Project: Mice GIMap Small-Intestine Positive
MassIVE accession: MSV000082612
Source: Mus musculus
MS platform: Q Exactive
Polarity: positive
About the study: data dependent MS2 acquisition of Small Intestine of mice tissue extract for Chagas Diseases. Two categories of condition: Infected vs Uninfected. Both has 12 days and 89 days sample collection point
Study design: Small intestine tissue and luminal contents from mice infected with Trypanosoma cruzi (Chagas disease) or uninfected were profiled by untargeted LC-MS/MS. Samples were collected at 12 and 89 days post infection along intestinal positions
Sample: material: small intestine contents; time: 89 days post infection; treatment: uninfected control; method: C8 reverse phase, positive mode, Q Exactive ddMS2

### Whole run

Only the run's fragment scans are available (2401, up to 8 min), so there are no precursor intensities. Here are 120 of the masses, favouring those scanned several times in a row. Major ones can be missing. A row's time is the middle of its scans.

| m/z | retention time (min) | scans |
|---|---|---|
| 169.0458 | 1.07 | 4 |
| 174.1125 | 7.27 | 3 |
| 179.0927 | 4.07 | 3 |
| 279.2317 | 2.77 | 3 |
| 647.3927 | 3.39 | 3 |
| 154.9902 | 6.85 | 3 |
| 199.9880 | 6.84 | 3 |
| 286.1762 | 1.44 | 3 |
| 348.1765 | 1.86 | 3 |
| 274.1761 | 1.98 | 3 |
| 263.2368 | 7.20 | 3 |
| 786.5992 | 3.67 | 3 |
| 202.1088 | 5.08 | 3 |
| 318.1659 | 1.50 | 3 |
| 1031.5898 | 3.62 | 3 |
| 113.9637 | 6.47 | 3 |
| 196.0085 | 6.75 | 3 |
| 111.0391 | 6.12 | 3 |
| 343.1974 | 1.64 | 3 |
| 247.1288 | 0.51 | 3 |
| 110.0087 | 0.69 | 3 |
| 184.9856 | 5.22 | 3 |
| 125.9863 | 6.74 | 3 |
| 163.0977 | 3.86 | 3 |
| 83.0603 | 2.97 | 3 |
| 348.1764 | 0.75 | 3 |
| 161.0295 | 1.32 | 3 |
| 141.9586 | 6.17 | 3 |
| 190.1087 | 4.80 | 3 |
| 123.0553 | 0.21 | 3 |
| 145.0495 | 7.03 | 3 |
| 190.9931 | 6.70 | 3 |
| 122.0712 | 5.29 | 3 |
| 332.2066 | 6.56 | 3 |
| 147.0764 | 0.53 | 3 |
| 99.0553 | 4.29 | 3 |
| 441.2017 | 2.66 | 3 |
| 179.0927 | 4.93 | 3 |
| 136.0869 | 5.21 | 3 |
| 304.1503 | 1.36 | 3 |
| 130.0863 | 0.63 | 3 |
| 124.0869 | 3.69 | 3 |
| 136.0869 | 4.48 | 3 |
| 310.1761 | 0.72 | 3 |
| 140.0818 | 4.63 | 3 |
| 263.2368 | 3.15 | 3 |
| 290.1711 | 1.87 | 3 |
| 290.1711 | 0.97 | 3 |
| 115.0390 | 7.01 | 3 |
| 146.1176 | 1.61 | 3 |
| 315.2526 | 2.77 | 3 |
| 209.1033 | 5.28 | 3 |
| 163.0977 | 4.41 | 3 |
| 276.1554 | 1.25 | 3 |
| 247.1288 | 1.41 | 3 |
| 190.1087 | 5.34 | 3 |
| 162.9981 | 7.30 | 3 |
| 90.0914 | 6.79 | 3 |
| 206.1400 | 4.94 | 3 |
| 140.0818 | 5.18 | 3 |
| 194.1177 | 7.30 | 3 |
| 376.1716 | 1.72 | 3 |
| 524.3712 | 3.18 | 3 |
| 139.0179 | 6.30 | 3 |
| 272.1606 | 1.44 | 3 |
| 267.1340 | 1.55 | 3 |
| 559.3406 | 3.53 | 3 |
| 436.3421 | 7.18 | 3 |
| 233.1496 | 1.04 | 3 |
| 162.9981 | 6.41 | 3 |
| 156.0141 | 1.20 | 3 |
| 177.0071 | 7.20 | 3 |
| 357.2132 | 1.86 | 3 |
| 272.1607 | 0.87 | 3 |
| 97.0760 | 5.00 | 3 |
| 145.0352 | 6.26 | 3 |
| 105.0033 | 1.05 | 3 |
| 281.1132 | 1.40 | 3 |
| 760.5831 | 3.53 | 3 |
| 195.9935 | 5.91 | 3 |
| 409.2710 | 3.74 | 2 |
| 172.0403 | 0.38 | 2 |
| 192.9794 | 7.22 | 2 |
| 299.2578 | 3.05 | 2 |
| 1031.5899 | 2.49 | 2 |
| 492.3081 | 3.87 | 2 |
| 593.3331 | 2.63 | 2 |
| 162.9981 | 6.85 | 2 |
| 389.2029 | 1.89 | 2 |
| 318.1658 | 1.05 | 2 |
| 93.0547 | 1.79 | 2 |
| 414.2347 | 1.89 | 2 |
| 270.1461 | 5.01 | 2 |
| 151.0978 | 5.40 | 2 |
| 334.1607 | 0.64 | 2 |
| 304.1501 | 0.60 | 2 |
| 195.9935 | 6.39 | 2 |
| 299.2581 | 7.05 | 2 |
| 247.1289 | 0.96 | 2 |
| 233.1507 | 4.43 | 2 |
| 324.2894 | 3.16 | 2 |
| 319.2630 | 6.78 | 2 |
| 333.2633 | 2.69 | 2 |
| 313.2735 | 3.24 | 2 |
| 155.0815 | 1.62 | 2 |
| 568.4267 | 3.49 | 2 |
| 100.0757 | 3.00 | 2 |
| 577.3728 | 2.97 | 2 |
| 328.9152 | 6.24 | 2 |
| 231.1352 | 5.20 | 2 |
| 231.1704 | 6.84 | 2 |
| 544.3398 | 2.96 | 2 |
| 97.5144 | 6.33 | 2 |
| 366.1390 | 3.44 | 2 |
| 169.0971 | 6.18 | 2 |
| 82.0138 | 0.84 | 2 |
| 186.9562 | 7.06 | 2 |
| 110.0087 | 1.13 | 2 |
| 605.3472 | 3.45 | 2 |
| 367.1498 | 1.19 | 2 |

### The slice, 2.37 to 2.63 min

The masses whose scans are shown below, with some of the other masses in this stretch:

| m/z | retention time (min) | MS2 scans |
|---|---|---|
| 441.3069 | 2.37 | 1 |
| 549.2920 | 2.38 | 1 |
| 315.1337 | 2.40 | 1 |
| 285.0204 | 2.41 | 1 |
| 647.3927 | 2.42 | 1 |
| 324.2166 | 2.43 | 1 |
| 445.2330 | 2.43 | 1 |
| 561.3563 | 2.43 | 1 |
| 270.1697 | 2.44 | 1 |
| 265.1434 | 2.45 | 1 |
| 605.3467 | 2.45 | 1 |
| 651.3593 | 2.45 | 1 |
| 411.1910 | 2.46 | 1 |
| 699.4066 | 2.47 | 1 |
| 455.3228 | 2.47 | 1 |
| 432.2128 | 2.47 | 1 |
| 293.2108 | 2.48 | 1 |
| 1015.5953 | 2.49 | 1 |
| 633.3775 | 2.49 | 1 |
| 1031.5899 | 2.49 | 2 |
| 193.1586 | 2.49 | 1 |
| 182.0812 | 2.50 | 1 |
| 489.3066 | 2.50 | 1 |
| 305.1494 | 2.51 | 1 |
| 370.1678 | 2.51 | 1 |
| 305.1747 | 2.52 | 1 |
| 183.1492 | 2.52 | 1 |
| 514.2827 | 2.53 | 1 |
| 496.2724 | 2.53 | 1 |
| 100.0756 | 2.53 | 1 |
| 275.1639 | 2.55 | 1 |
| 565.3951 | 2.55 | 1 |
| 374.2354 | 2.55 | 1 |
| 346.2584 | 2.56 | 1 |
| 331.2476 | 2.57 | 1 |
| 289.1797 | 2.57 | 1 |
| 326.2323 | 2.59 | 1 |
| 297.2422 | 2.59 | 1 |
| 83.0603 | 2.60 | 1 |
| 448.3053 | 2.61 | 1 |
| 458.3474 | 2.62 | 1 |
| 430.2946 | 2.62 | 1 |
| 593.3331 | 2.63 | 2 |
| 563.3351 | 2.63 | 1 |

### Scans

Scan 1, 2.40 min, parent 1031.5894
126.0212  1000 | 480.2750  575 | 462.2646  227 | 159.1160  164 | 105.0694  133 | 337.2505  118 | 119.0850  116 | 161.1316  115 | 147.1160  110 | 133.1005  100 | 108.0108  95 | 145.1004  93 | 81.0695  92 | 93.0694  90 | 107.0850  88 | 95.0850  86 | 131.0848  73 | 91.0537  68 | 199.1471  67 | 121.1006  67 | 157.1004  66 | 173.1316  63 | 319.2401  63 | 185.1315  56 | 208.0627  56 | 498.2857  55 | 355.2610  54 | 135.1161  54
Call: The ion is C52H91N2O14S2+. Confidence 1.00. Likely class: Steroids and steroid derivatives.
Assigned peaks: m/z 81.0695 C6H9+; m/z 91.0537 C7H7+; m/z 93.0694 C7H9+; m/z 95.0850 C7H11+; m/z 105.0694 C8H9+; m/z 107.0850 C8H11+; m/z 108.0108 C2H6NO2S+; m/z 119.0850 C9H11+; m/z 121.1006 C9H13+; m/z 131.0848 C10H11+; m/z 133.1005 C10H13+; m/z 135.1161 C10H15+; m/z 145.1004 C11H13+; m/z 147.1160 C11H15+; m/z 157.1004 C12H13+; m/z 159.1160 C12H15+; m/z 161.1316 C12H17+; m/z 173.1316 C13H17+; m/z 185.1315 C14H17+; m/z 462.2646 C29H36NO4+

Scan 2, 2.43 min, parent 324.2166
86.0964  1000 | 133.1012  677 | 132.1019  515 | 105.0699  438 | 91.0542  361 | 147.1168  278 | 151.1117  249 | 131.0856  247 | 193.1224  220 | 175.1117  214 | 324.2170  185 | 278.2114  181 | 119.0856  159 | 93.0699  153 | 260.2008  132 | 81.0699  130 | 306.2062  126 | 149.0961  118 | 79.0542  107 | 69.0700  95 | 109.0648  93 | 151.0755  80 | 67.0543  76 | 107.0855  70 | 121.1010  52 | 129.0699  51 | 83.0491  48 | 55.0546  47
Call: Level 2: JA-L-Ile | C18H29NO4 | [M+H]+ | C1(CC=CCC)C(=O)CCC1CC(=O)NC(C(=O)O)C(C)CC Isomers are not excluded. Compound class: Organic acids and derivatives > Carboxylic acids and derivatives.
Assigned peaks: m/z 55.0546 C4H7+; m/z 67.0543 C5H7+; m/z 69.0700 C5H9+; m/z 79.0542 C6H7+; m/z 81.0699 C6H9+; m/z 83.0491 C5H7O+; m/z 86.0964 C5H12N+; m/z 91.0542 C7H7+; m/z 93.0699 C7H9+; m/z 105.0699 C8H9+; m/z 107.0855 C8H11+; m/z 109.0648 C7H9O+; m/z 119.0856 C9H11+; m/z 121.1010 C9H13+; m/z 131.0856 C10H11+; m/z 132.1019 C6H14NO2+; m/z 133.1012 C10H13+; m/z 147.1168 C11H15+; m/z 149.0961 C10H13O+; m/z 151.1117 C10H15O+; m/z 175.1117 C12H15O+; m/z 193.1224 C12H17O2+; m/z 260.2008 C17H26NO+; m/z 278.2114 C17H28NO2+; m/z 306.2062 C18H28NO3+; m/z 324.2170 C18H30NO4+ (precursor)

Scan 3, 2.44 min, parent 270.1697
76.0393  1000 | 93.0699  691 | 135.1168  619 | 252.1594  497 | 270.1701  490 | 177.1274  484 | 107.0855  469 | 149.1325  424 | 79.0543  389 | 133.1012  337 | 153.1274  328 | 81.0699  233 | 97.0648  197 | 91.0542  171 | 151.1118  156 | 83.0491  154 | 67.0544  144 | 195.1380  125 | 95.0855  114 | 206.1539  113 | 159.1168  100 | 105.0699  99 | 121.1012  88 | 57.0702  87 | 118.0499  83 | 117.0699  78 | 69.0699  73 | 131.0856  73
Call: Likely formula C14H23NO4 ([M+H]+, ion C14H24NO4+). Confidence 0.71. Likely class: Carboxylic acids and derivatives.
Ranked candidates for C14H23NO4 [M+H]+: CCCCCC1C(=O)CCC1CC(=O)NCC(=O)O (in silico) 12%; not listed 88%
Assigned peaks: m/z 57.0702 C4H9+; m/z 67.0544 C5H7+; m/z 69.0699 C5H9+; m/z 76.0393 C2H6NO2+; m/z 79.0543 C6H7+; m/z 81.0699 C6H9+; m/z 83.0491 C5H7O+; m/z 91.0542 C7H7+; m/z 93.0699 C7H9+; m/z 95.0855 C7H11+; m/z 97.0648 C6H9O+; m/z 105.0699 C8H9+; m/z 107.0855 C8H11+; m/z 117.0699 C9H9+; m/z 118.0499 C4H8NO3+; m/z 121.1012 C9H13+; m/z 131.0856 C10H11+; m/z 133.1012 C10H13+; m/z 135.1168 C10H15+; m/z 149.1325 C11H17+; m/z 151.1118 C10H15O+; m/z 153.1274 C10H17O+; m/z 159.1168 C12H15+; m/z 177.1274 C12H17O+; m/z 195.1380 C12H19O2+; m/z 206.1539 C13H20NO+; m/z 252.1594 C14H22NO3+; m/z 270.1701 C14H24NO4+ (precursor)

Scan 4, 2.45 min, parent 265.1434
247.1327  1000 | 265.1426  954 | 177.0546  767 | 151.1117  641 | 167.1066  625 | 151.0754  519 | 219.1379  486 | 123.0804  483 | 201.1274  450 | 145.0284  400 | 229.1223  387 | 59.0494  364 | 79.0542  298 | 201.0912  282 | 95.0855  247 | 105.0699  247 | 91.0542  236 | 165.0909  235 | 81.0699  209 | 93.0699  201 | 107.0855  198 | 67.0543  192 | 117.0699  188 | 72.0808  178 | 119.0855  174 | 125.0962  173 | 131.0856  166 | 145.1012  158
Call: Neutral losses: H2O to 247.1327, 2 H2O to 229.1223, CH2O2 to 219.1379, CH2O2 + H2O to 201.1274. By mass alone: 151.1117 C10H15O+, 151.0754 C9H11O2+, 145.1012 C11H13+, 131.0856 C10H11+, 125.0962 C8H13O+, 123.0804 C8H11O+, 119.0855 C9H11+, 117.0699 C9H9+, 107.0855 C8H11+, 105.0699 C8H9+, 95.0855 C7H11+, 93.0699 C7H9+, 91.0542 C7H7+, 81.0699 C6H9+, 79.0542 C6H7+, 72.0808 C4H10N+, 67.0543 C5H7+, 59.0494 C3H7O+. Often a marker: 91.0542 (benzyl or tropylium); isomers are possible.

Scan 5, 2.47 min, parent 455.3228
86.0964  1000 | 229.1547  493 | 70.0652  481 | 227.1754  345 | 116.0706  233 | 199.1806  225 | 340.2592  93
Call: Likely formula C23H42N4O5 ([M+H]+, ion C23H43N4O5+). Confidence 0.98. Likely class: Polypeptides.
Assigned peaks: m/z 70.0652 C4H8N+; m/z 86.0964 C5H12N+; m/z 116.0706 C5H10NO2+; m/z 199.1806 C11H23N2O+; m/z 227.1754 C12H23N2O2+; m/z 229.1547 C11H21N2O3+; m/z 340.2592 C18H34N3O3+

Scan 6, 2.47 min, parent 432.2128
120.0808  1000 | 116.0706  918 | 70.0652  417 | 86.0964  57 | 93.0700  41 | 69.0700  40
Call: Tentative formulas, best first: C22H30N3O6+ 0.73. If right, neutral C22H29N3O6, [M+H]+. Assuming C22H30N3O6+: assigned ions: 120.0808 C8H10N+, 116.0706 C5H10NO2+, 93.0700 C7H9+, 86.0964 C5H12N+, 70.0652 C4H8N+, 69.0700 C5H9+.

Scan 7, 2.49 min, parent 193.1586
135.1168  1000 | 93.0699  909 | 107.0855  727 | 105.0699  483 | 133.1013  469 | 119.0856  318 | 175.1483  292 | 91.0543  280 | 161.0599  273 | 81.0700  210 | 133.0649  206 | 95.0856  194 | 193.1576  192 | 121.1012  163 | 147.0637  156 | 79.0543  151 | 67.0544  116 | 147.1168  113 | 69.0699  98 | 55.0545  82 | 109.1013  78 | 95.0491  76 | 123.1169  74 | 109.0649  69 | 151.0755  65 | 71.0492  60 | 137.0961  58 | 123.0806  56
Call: Likely formula C13H20O ([M+H]+, ion C13H21O+). Confidence 0.77.
Ranked candidates for C13H20O [M+H]+: Ionone, CC(=O)C=CC1C(C)=CCCC1(C)C 9%; 1-(3-methyl-6-prop-1-en-2-ylcyclohex-2-en-1-yl)propan-2-one, C=C(C)C1CCC(C)=CC1CC(C)=O 5%; pseudoionone, CC(=O)C=CC=C(C)CCC=C(C)C 4%; not listed 82%
Assigned peaks: m/z 55.0545 C4H7+; m/z 67.0544 C5H7+; m/z 69.0699 C5H9+; m/z 71.0492 C4H7O+; m/z 79.0543 C6H7+; m/z 81.0700 C6H9+; m/z 91.0543 C7H7+; m/z 93.0699 C7H9+; m/z 95.0491 C6H7O+; m/z 95.0856 C7H11+; m/z 105.0699 C8H9+; m/z 107.0855 C8H11+; m/z 109.0649 C7H9O+; m/z 109.1013 C8H13+; m/z 119.0856 C9H11+; m/z 121.1012 C9H13+; m/z 123.0806 C8H11O+; m/z 123.1169 C9H15+; m/z 133.1013 C10H13+; m/z 135.1168 C10H15+; m/z 137.0961 C9H13O+; m/z 147.1168 C11H15+; m/z 175.1483 C13H19+; m/z 193.1576 C13H21O+ (precursor)

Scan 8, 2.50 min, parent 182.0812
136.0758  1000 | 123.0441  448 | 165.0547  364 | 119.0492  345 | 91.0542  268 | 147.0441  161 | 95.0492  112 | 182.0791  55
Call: The ion is C9H12NO3+. Confidence 1.00. Likely class: Carboxylic acids and derivatives.
Assigned peaks: m/z 91.0542 C7H7+; m/z 95.0492 C6H7O+; m/z 119.0492 C8H7O+; m/z 123.0441 C7H7O2+; m/z 136.0758 C8H10NO+; m/z 147.0441 C9H7O2+; m/z 165.0547 C9H9O3+; m/z 182.0791 C9H12NO3+ (precursor)

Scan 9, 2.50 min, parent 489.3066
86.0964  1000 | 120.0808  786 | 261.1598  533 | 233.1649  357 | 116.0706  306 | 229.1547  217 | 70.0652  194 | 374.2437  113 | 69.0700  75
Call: Likely formula C26H40N4O5 ([M+H]+, ion C26H41N4O5+). Confidence 1.00. Likely class: Polypeptides.
Ranked candidates for C26H40N4O5 [M+H]+: CCC(C)C(N)C(=O)NC(Cc1ccccc1)C(=O)NC(C(=O)N1CCCC1C(=O)O)C(C)CC (in silico) 9%; CCC(C)C(N)C(=O)NC(Cc1ccccc1)C(=O)NC(CC(C)C)C(=O)N1CCCC1C(=O)O (in silico) 3%; CCC(C)C(NC(=O)C(Cc1ccccc1)NC(=O)C(N)CC(C)C)C(=O)N1CCCC1C(=O)O (in silico) 3%; not listed 85%
Assigned peaks: m/z 69.0700 C5H9+; m/z 70.0652 C4H8N+; m/z 86.0964 C5H12N+; m/z 116.0706 C5H10NO2+; m/z 120.0808 C8H10N+; m/z 229.1547 C11H21N2O3+; m/z 233.1649 C14H21N2O+; m/z 261.1598 C15H21N2O2+; m/z 374.2437 C21H32N3O3+

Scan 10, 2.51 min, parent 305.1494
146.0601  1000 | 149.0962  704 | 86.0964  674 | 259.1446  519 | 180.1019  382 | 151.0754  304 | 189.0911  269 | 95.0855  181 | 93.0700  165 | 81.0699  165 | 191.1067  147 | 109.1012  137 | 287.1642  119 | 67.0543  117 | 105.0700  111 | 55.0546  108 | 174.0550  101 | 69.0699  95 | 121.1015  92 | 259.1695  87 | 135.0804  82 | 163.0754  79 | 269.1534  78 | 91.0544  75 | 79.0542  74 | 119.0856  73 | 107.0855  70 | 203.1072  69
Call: Likely formula C16H20N2O4 ([M+H]+, ion C16H21N2O4+). Confidence 0.99. Likely class: Carboxylic acids and derivatives.
Ranked candidates for C16H20N2O4 [M+H]+: CCC(C)C(NC(=O)Cc1c[nH]c2cc(O)ccc12)C(=O)O (in silico) 10%; CC(C)CC(NC(=O)Cc1c[nH]c2cc(O)ccc12)C(=O)O (in silico) 5%; CC(C)CC(NC(=O)Cc1c[nH]c2ccc(O)cc12)C(=O)O (in silico) 4%; not listed 81%
Assigned peaks: m/z 55.0546 C4H7+; m/z 67.0543 C5H7+; m/z 69.0699 C5H9+; m/z 79.0542 C6H7+; m/z 81.0699 C6H9+; m/z 86.0964 C5H12N+; m/z 91.0544 C7H7+; m/z 93.0700 C7H9+; m/z 95.0855 C7H11+; m/z 105.0700 C8H9+; m/z 107.0855 C8H11+; m/z 109.1012 C8H13+; m/z 119.0856 C9H11+; m/z 121.1015 C9H13+; m/z 135.0804 C9H11O+; m/z 146.0601 C9H8NO+; m/z 149.0962 C10H13O+; m/z 151.0754 C9H11O2+; m/z 163.0754 C10H11O2+; m/z 174.0550 C10H8NO2+; m/z 180.1019 C10H14NO2+; m/z 189.0911 C12H13O2+; m/z 191.1067 C12H15O2+; m/z 203.1072 C13H15O2+; m/z 259.1446 C15H19N2O2+

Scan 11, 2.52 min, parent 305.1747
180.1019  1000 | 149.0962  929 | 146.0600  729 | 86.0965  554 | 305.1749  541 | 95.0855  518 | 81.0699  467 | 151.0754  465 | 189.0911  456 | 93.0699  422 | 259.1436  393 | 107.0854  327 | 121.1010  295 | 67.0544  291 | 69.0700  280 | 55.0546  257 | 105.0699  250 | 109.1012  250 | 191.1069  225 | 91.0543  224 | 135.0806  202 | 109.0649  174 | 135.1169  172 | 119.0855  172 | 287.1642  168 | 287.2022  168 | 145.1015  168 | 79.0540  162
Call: Neutral losses: H2O to 287.1642. By mass alone: 151.0754 C9H11O2+, 149.0962 C10H13O+, 145.1015 C11H13+, 135.1169 C10H15+, 135.0806 C9H11O+, 121.1010 C9H13+, 119.0855 C9H11+, 109.1012 C8H13+, 109.0649 C7H9O+, 107.0854 C8H11+, 105.0699 C8H9+, 95.0855 C7H11+, 93.0699 C7H9+, 91.0543 C7H7+, 86.0965 C5H12N+, 81.0699 C6H9+, 79.0540 C6H7+, 69.0700 C5H9+, 67.0544 C5H7+, 55.0546 C4H7+. Often a marker: 91.0543 (benzyl or tropylium), 86.0965 (leucine or isoleucine immonium); isomers are possible.

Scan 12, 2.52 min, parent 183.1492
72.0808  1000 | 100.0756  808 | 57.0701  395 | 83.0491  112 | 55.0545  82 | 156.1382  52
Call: The ion is C10H19N2O+. Confidence 1.00.
Assigned peaks: m/z 55.0545 C4H7+; m/z 57.0701 C4H9+; m/z 72.0808 C4H10N+; m/z 83.0491 C5H7O+; m/z 100.0756 C5H10NO+; m/z 156.1382 C9H18NO+

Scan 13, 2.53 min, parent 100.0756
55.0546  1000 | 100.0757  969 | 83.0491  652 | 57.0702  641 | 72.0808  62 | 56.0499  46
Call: The ion is C5H10NO+. Confidence 1.00.
Assigned peaks: m/z 55.0546 C4H7+; m/z 56.0499 C3H6N+; m/z 57.0702 C4H9+; m/z 72.0808 C4H10N+; m/z 83.0491 C5H7O+; m/z 100.0757 C5H10NO+ (precursor)

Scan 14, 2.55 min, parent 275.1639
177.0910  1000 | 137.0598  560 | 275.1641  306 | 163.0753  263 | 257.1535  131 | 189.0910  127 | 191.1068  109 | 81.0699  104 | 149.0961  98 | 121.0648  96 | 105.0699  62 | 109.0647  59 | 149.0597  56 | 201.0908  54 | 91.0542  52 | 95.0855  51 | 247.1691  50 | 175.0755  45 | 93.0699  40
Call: The ion is C17H23O3+. Confidence 1.00.
Assigned peaks: m/z 81.0699 C6H9+; m/z 91.0542 C7H7+; m/z 93.0699 C7H9+; m/z 95.0855 C7H11+; m/z 105.0699 C8H9+; m/z 109.0647 C7H9O+; m/z 121.0648 C8H9O+; m/z 137.0598 C8H9O2+; m/z 149.0597 C9H9O2+; m/z 149.0961 C10H13O+; m/z 163.0753 C10H11O2+; m/z 175.0755 C11H11O2+; m/z 177.0910 C11H13O2+; m/z 189.0910 C12H13O2+; m/z 191.1068 C12H15O2+; m/z 201.0908 C13H13O2+; m/z 247.1691 C16H23O2+; m/z 257.1535 C17H21O2+; m/z 275.1641 C17H23O3+ (precursor)

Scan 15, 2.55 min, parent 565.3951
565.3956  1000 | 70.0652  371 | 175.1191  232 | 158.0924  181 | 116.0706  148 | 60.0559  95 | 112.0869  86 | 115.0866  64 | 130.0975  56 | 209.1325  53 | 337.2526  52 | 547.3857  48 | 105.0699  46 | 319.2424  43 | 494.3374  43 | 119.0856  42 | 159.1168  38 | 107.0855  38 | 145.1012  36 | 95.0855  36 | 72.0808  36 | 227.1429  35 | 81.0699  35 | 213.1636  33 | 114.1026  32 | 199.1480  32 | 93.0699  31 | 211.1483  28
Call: Level 2: Arg-CA | C30H52N4O6 | [M+H]+ | C(=O)(O)C(CCCN=C(N)N)NC(=O)CCC(C)C1CCC2C3C(O)CC4CC(O)CCC4(C)C3CC(O)C12C.
Assigned peaks: m/z 70.0652 C4H8N+; m/z 72.0808 C4H10N+; m/z 81.0699 C6H9+; m/z 95.0855 C7H11+; m/z 105.0699 C8H9+; m/z 107.0855 C8H11+; m/z 112.0869 C5H10N3+; m/z 114.1026 C5H12N3+; m/z 115.0866 C5H11N2O+; m/z 116.0706 C5H10NO2+; m/z 119.0856 C9H11+; m/z 130.0975 C5H12N3O+; m/z 145.1012 C11H13+; m/z 158.0924 C6H12N3O2+ (*C(CCCN=C(N)N)C(=O)O); m/z 159.1168 C12H15+; m/z 175.1191 C6H15N4O2+ (*NC(CCCN=C(N)N)C(=O)O); m/z 199.1480 C15H19+; m/z 209.1325 C16H17+; m/z 211.1483 C16H19+; m/z 213.1636 C16H21+; m/z 227.1429 C16H19O+; m/z 494.3374 C30H44N3O3+; m/z 547.3857 C30H51N4O5+; m/z 565.3956 C30H53N4O6+ (precursor)

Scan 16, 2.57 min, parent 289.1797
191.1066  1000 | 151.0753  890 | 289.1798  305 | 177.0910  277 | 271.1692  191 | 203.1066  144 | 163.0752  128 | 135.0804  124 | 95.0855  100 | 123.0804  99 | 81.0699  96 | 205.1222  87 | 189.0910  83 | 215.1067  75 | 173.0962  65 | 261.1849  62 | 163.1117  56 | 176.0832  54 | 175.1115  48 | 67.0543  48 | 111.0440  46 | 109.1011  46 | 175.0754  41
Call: The ion is C18H25O3+. Confidence 0.99.
Assigned peaks: m/z 67.0543 C5H7+; m/z 81.0699 C6H9+; m/z 95.0855 C7H11+; m/z 109.1011 C8H13+; m/z 111.0440 C6H7O2+; m/z 123.0804 C8H11O+; m/z 135.0804 C9H11O+; m/z 151.0753 C9H11O2+; m/z 163.0752 C10H11O2+; m/z 163.1117 C11H15O+; m/z 173.0962 C12H13O+; m/z 175.0754 C11H11O2+; m/z 175.1115 C12H15O+; m/z 177.0910 C11H13O2+; m/z 189.0910 C12H13O2+; m/z 191.1066 C12H15O2+; m/z 203.1066 C13H15O2+; m/z 205.1222 C13H17O2+; m/z 215.1067 C14H15O2+; m/z 261.1849 C17H25O2+; m/z 271.1692 C18H23O2+; m/z 289.1798 C18H25O3+ (precursor)

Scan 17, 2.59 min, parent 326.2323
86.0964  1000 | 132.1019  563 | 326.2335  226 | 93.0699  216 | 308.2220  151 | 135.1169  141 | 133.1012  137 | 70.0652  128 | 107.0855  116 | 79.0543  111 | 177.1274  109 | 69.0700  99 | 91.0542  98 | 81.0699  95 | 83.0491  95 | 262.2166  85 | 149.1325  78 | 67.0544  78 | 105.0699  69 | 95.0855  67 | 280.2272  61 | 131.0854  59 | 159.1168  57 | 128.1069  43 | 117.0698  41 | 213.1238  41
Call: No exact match. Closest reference: JA-L-Ile, CCC=CCC1C(=O)CCC1CC(=O)NC(C(=O)O)C(C)CC ([M+H]+ 324.2169), shifted by +2.0157 (+H2). Formula C18H31NO4, [M+H]+. The link is tentative.
Assigned peaks: m/z 67.0544 C5H7+; m/z 69.0700 C5H9+; m/z 79.0543 C6H7+; m/z 81.0699 C6H9+; m/z 83.0491 C5H7O+; m/z 86.0964 C5H12N+; m/z 91.0542 C7H7+; m/z 93.0699 C7H9+; m/z 95.0855 C7H11+; m/z 105.0699 C8H9+; m/z 107.0855 C8H11+; m/z 128.1069 C7H14NO+; m/z 131.0854 C10H11+; m/z 132.1019 C6H14NO2+; m/z 133.1012 C10H13+; m/z 135.1169 C10H15+; m/z 149.1325 C11H17+; m/z 177.1274 C12H17O+; m/z 262.2166 C17H28NO+; m/z 280.2272 C17H30NO2+; m/z 308.2220 C18H30NO3+; m/z 326.2335 C18H32NO4+ (precursor)

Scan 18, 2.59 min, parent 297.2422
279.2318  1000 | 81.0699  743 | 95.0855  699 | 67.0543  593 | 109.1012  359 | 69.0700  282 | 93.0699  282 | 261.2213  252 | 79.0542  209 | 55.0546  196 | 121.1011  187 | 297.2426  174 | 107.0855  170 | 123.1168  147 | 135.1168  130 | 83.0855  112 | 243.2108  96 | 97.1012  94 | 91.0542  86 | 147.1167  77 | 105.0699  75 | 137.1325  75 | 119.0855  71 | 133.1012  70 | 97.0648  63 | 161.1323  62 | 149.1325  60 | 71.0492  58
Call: The ion is C18H33O3+. Confidence 1.00.
Assigned peaks: m/z 55.0546 C4H7+; m/z 67.0543 C5H7+; m/z 69.0700 C5H9+; m/z 71.0492 C4H7O+; m/z 79.0542 C6H7+; m/z 81.0699 C6H9+; m/z 83.0855 C6H11+; m/z 91.0542 C7H7+; m/z 93.0699 C7H9+; m/z 95.0855 C7H11+; m/z 97.0648 C6H9O+; m/z 97.1012 C7H13+; m/z 105.0699 C8H9+; m/z 107.0855 C8H11+; m/z 109.1012 C8H13+; m/z 119.0855 C9H11+; m/z 121.1011 C9H13+; m/z 123.1168 C9H15+; m/z 133.1012 C10H13+; m/z 135.1168 C10H15+; m/z 137.1325 C10H17+; m/z 147.1167 C11H15+; m/z 149.1325 C11H17+; m/z 161.1323 C12H17+; m/z 243.2108 C18H27+; m/z 261.2213 C18H29O+; m/z 279.2318 C18H31O2+; m/z 297.2426 C18H33O3+ (precursor)

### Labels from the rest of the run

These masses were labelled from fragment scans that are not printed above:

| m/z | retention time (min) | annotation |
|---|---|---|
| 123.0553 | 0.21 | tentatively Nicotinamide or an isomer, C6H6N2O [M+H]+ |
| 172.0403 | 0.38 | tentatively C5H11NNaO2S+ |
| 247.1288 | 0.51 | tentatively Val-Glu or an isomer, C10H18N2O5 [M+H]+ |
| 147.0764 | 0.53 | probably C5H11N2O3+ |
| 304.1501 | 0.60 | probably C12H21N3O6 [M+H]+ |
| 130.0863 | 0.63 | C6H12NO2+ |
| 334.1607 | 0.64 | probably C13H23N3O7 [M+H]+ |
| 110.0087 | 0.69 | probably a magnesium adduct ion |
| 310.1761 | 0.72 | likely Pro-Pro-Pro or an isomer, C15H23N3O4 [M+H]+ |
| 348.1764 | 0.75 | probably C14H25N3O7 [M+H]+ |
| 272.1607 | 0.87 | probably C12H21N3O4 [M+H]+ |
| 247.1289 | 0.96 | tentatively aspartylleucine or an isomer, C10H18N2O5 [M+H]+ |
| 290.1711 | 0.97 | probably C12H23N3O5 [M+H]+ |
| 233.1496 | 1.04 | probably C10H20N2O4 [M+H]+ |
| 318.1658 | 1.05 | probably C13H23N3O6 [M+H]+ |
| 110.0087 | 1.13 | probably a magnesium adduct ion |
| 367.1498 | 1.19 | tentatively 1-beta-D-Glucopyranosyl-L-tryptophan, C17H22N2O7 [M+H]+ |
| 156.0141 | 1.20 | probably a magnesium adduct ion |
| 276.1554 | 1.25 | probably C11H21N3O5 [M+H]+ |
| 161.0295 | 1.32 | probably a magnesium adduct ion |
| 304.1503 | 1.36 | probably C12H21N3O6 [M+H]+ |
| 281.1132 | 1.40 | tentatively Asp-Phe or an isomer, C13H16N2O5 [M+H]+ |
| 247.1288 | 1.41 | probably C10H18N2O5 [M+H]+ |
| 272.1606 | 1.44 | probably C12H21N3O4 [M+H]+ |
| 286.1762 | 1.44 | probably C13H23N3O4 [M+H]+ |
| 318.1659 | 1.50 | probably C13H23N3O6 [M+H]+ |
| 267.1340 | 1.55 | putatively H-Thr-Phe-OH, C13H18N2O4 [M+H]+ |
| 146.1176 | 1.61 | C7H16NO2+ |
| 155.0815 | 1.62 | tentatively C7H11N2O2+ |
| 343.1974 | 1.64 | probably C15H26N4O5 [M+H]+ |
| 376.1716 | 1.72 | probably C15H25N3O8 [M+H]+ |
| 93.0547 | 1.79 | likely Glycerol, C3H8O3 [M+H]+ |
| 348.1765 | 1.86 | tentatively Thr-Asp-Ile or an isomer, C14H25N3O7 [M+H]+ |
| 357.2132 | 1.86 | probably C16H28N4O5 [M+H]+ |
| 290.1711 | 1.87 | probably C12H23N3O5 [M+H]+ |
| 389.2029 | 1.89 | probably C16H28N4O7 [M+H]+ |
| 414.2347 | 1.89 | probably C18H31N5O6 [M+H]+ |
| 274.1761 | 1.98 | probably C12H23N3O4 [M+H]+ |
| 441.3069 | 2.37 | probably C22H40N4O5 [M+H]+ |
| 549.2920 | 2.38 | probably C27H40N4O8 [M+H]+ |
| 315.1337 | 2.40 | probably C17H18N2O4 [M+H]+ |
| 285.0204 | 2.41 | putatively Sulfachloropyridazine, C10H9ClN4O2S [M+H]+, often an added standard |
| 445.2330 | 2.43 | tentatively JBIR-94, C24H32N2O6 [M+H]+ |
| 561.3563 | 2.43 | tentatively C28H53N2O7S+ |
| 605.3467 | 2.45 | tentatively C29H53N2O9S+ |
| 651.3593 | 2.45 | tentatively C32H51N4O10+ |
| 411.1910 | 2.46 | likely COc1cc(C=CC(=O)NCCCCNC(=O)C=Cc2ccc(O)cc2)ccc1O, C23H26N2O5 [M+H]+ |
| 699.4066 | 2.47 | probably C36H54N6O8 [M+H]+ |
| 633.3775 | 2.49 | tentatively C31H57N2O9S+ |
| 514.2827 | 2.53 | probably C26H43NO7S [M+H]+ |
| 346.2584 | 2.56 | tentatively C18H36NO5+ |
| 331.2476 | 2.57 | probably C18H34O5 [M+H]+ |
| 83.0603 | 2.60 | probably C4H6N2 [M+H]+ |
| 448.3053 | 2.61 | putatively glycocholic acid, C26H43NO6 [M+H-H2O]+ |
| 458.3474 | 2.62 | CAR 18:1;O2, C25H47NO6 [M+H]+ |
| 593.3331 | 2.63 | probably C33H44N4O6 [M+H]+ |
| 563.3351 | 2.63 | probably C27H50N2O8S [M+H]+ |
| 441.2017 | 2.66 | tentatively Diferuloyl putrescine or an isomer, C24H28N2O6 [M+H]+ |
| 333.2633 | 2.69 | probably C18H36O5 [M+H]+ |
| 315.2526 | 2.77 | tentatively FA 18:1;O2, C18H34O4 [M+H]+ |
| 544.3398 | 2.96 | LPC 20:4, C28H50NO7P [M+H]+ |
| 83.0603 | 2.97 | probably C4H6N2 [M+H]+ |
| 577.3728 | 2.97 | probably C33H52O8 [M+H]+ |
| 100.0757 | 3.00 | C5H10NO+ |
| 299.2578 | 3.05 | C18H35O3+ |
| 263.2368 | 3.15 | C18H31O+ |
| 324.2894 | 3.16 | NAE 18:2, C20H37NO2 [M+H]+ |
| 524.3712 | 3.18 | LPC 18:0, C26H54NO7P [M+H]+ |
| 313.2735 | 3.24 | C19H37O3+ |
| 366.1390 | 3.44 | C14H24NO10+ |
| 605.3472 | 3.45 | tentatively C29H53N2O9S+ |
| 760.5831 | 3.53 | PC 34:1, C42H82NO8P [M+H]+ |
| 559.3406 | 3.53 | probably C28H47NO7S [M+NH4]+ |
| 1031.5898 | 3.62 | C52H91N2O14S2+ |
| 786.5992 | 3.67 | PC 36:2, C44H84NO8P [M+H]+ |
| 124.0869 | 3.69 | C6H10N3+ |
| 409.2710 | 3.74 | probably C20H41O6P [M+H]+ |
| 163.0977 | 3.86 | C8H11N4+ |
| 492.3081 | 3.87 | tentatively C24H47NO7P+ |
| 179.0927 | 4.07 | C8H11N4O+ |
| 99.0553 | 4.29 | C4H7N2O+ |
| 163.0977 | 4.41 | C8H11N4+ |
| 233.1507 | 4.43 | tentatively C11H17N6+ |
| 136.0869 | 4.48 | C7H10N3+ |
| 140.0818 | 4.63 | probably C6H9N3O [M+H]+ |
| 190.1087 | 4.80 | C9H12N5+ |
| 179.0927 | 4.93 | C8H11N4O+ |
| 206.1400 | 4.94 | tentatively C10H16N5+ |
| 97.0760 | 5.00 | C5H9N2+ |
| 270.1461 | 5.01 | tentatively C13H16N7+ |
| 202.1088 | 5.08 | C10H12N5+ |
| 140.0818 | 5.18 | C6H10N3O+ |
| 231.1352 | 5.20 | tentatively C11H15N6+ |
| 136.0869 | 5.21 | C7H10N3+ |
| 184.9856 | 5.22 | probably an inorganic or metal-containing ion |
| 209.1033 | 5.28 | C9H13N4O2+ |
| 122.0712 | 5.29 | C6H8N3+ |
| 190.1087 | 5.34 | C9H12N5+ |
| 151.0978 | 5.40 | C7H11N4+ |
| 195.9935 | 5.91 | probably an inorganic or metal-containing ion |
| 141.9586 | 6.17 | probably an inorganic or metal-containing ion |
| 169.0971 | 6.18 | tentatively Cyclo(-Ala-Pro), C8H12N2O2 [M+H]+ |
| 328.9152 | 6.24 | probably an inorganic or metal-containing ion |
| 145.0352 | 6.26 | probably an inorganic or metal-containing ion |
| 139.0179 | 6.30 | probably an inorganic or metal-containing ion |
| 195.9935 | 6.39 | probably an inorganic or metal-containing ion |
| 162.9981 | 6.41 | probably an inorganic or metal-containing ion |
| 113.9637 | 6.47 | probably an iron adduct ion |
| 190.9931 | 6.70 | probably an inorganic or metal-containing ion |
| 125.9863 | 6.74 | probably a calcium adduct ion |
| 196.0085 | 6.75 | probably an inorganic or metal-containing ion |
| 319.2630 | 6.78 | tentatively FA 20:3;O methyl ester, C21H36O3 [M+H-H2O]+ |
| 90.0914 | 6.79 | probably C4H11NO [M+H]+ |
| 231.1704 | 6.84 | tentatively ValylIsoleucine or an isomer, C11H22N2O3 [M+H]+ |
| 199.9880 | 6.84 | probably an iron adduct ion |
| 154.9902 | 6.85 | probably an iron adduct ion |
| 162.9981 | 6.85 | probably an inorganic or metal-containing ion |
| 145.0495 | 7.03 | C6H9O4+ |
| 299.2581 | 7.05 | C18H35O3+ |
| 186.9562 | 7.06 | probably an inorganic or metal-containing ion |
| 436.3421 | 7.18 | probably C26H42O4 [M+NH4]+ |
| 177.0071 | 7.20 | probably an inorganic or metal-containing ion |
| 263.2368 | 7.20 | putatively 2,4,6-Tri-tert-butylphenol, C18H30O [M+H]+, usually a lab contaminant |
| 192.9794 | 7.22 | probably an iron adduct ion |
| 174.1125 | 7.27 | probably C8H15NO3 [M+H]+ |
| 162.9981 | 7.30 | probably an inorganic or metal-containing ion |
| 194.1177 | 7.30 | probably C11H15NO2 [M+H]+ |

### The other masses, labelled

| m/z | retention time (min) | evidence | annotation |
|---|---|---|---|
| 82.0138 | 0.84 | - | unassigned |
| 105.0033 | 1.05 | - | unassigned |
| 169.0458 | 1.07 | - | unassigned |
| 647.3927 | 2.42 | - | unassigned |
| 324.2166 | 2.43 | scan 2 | putatively JA-L-Ile or an isomer, C18H29NO4 [M+H]+ |
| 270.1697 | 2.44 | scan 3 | probably C14H23NO4 [M+H]+ |
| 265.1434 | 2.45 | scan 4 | unassigned |
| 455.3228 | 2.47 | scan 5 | probably C23H42N4O5 [M+H]+ |
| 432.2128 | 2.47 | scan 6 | unassigned |
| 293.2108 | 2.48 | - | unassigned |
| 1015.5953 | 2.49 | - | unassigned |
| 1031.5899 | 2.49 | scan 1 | C52H91N2O14S2+ |
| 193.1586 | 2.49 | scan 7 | probably C13H20O [M+H]+ |
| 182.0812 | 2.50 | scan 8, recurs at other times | C9H12NO3+ (perhaps background, or a peak's tail) |
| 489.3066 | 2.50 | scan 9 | probably C26H40N4O5 [M+H]+ |
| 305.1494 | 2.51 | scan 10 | probably C16H20N2O4 [M+H]+ |
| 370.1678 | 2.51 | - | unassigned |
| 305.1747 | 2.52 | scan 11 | unassigned |
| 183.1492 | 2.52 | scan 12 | C10H19N2O+ |
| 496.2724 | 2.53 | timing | probably [M+H-H2O]+ of the molecule that gives 514.2827 (C26H43NO7S) |
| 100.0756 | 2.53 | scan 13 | C5H10NO+ |
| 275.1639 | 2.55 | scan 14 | C17H23O3+ |
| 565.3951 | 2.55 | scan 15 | putatively Arg-CA, C30H52N4O6 [M+H]+ |
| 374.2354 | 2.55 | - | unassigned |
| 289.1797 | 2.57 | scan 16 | C18H25O3+ |
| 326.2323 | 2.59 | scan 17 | probably C18H31NO4 [M+H]+ |
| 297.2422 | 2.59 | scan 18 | C18H33O3+ |
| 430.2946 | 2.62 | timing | probably [M+H-2H2O]+ of the molecule that gives 448.3053 (putatively glycocholic acid) |
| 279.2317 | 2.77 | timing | probably [M+H-2H2O]+ of the molecule that gives 315.2526 (tentatively FA 18:1;O2) |
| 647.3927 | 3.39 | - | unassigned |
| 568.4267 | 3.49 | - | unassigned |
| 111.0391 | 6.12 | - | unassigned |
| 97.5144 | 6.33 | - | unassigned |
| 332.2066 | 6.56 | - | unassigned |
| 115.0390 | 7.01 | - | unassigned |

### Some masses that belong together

- At 2.53 min, 2 masses probably come from one molecule, C26H43NO7S: 514.2827 [M+H]+ and 496.2724 [M+H-H2O]+.
- At 2.61 min, 2 masses probably come from one molecule, putatively glycocholic acid (C26H43NO6): 448.3053 [M+H-H2O]+ and 430.2946 [M+H-2H2O]+.
- At 2.77 min, 2 masses probably come from one molecule, tentatively FA 18:1;O2 (C18H34O4): 315.2526 [M+H]+ and 279.2317 [M+H-2H2O]+.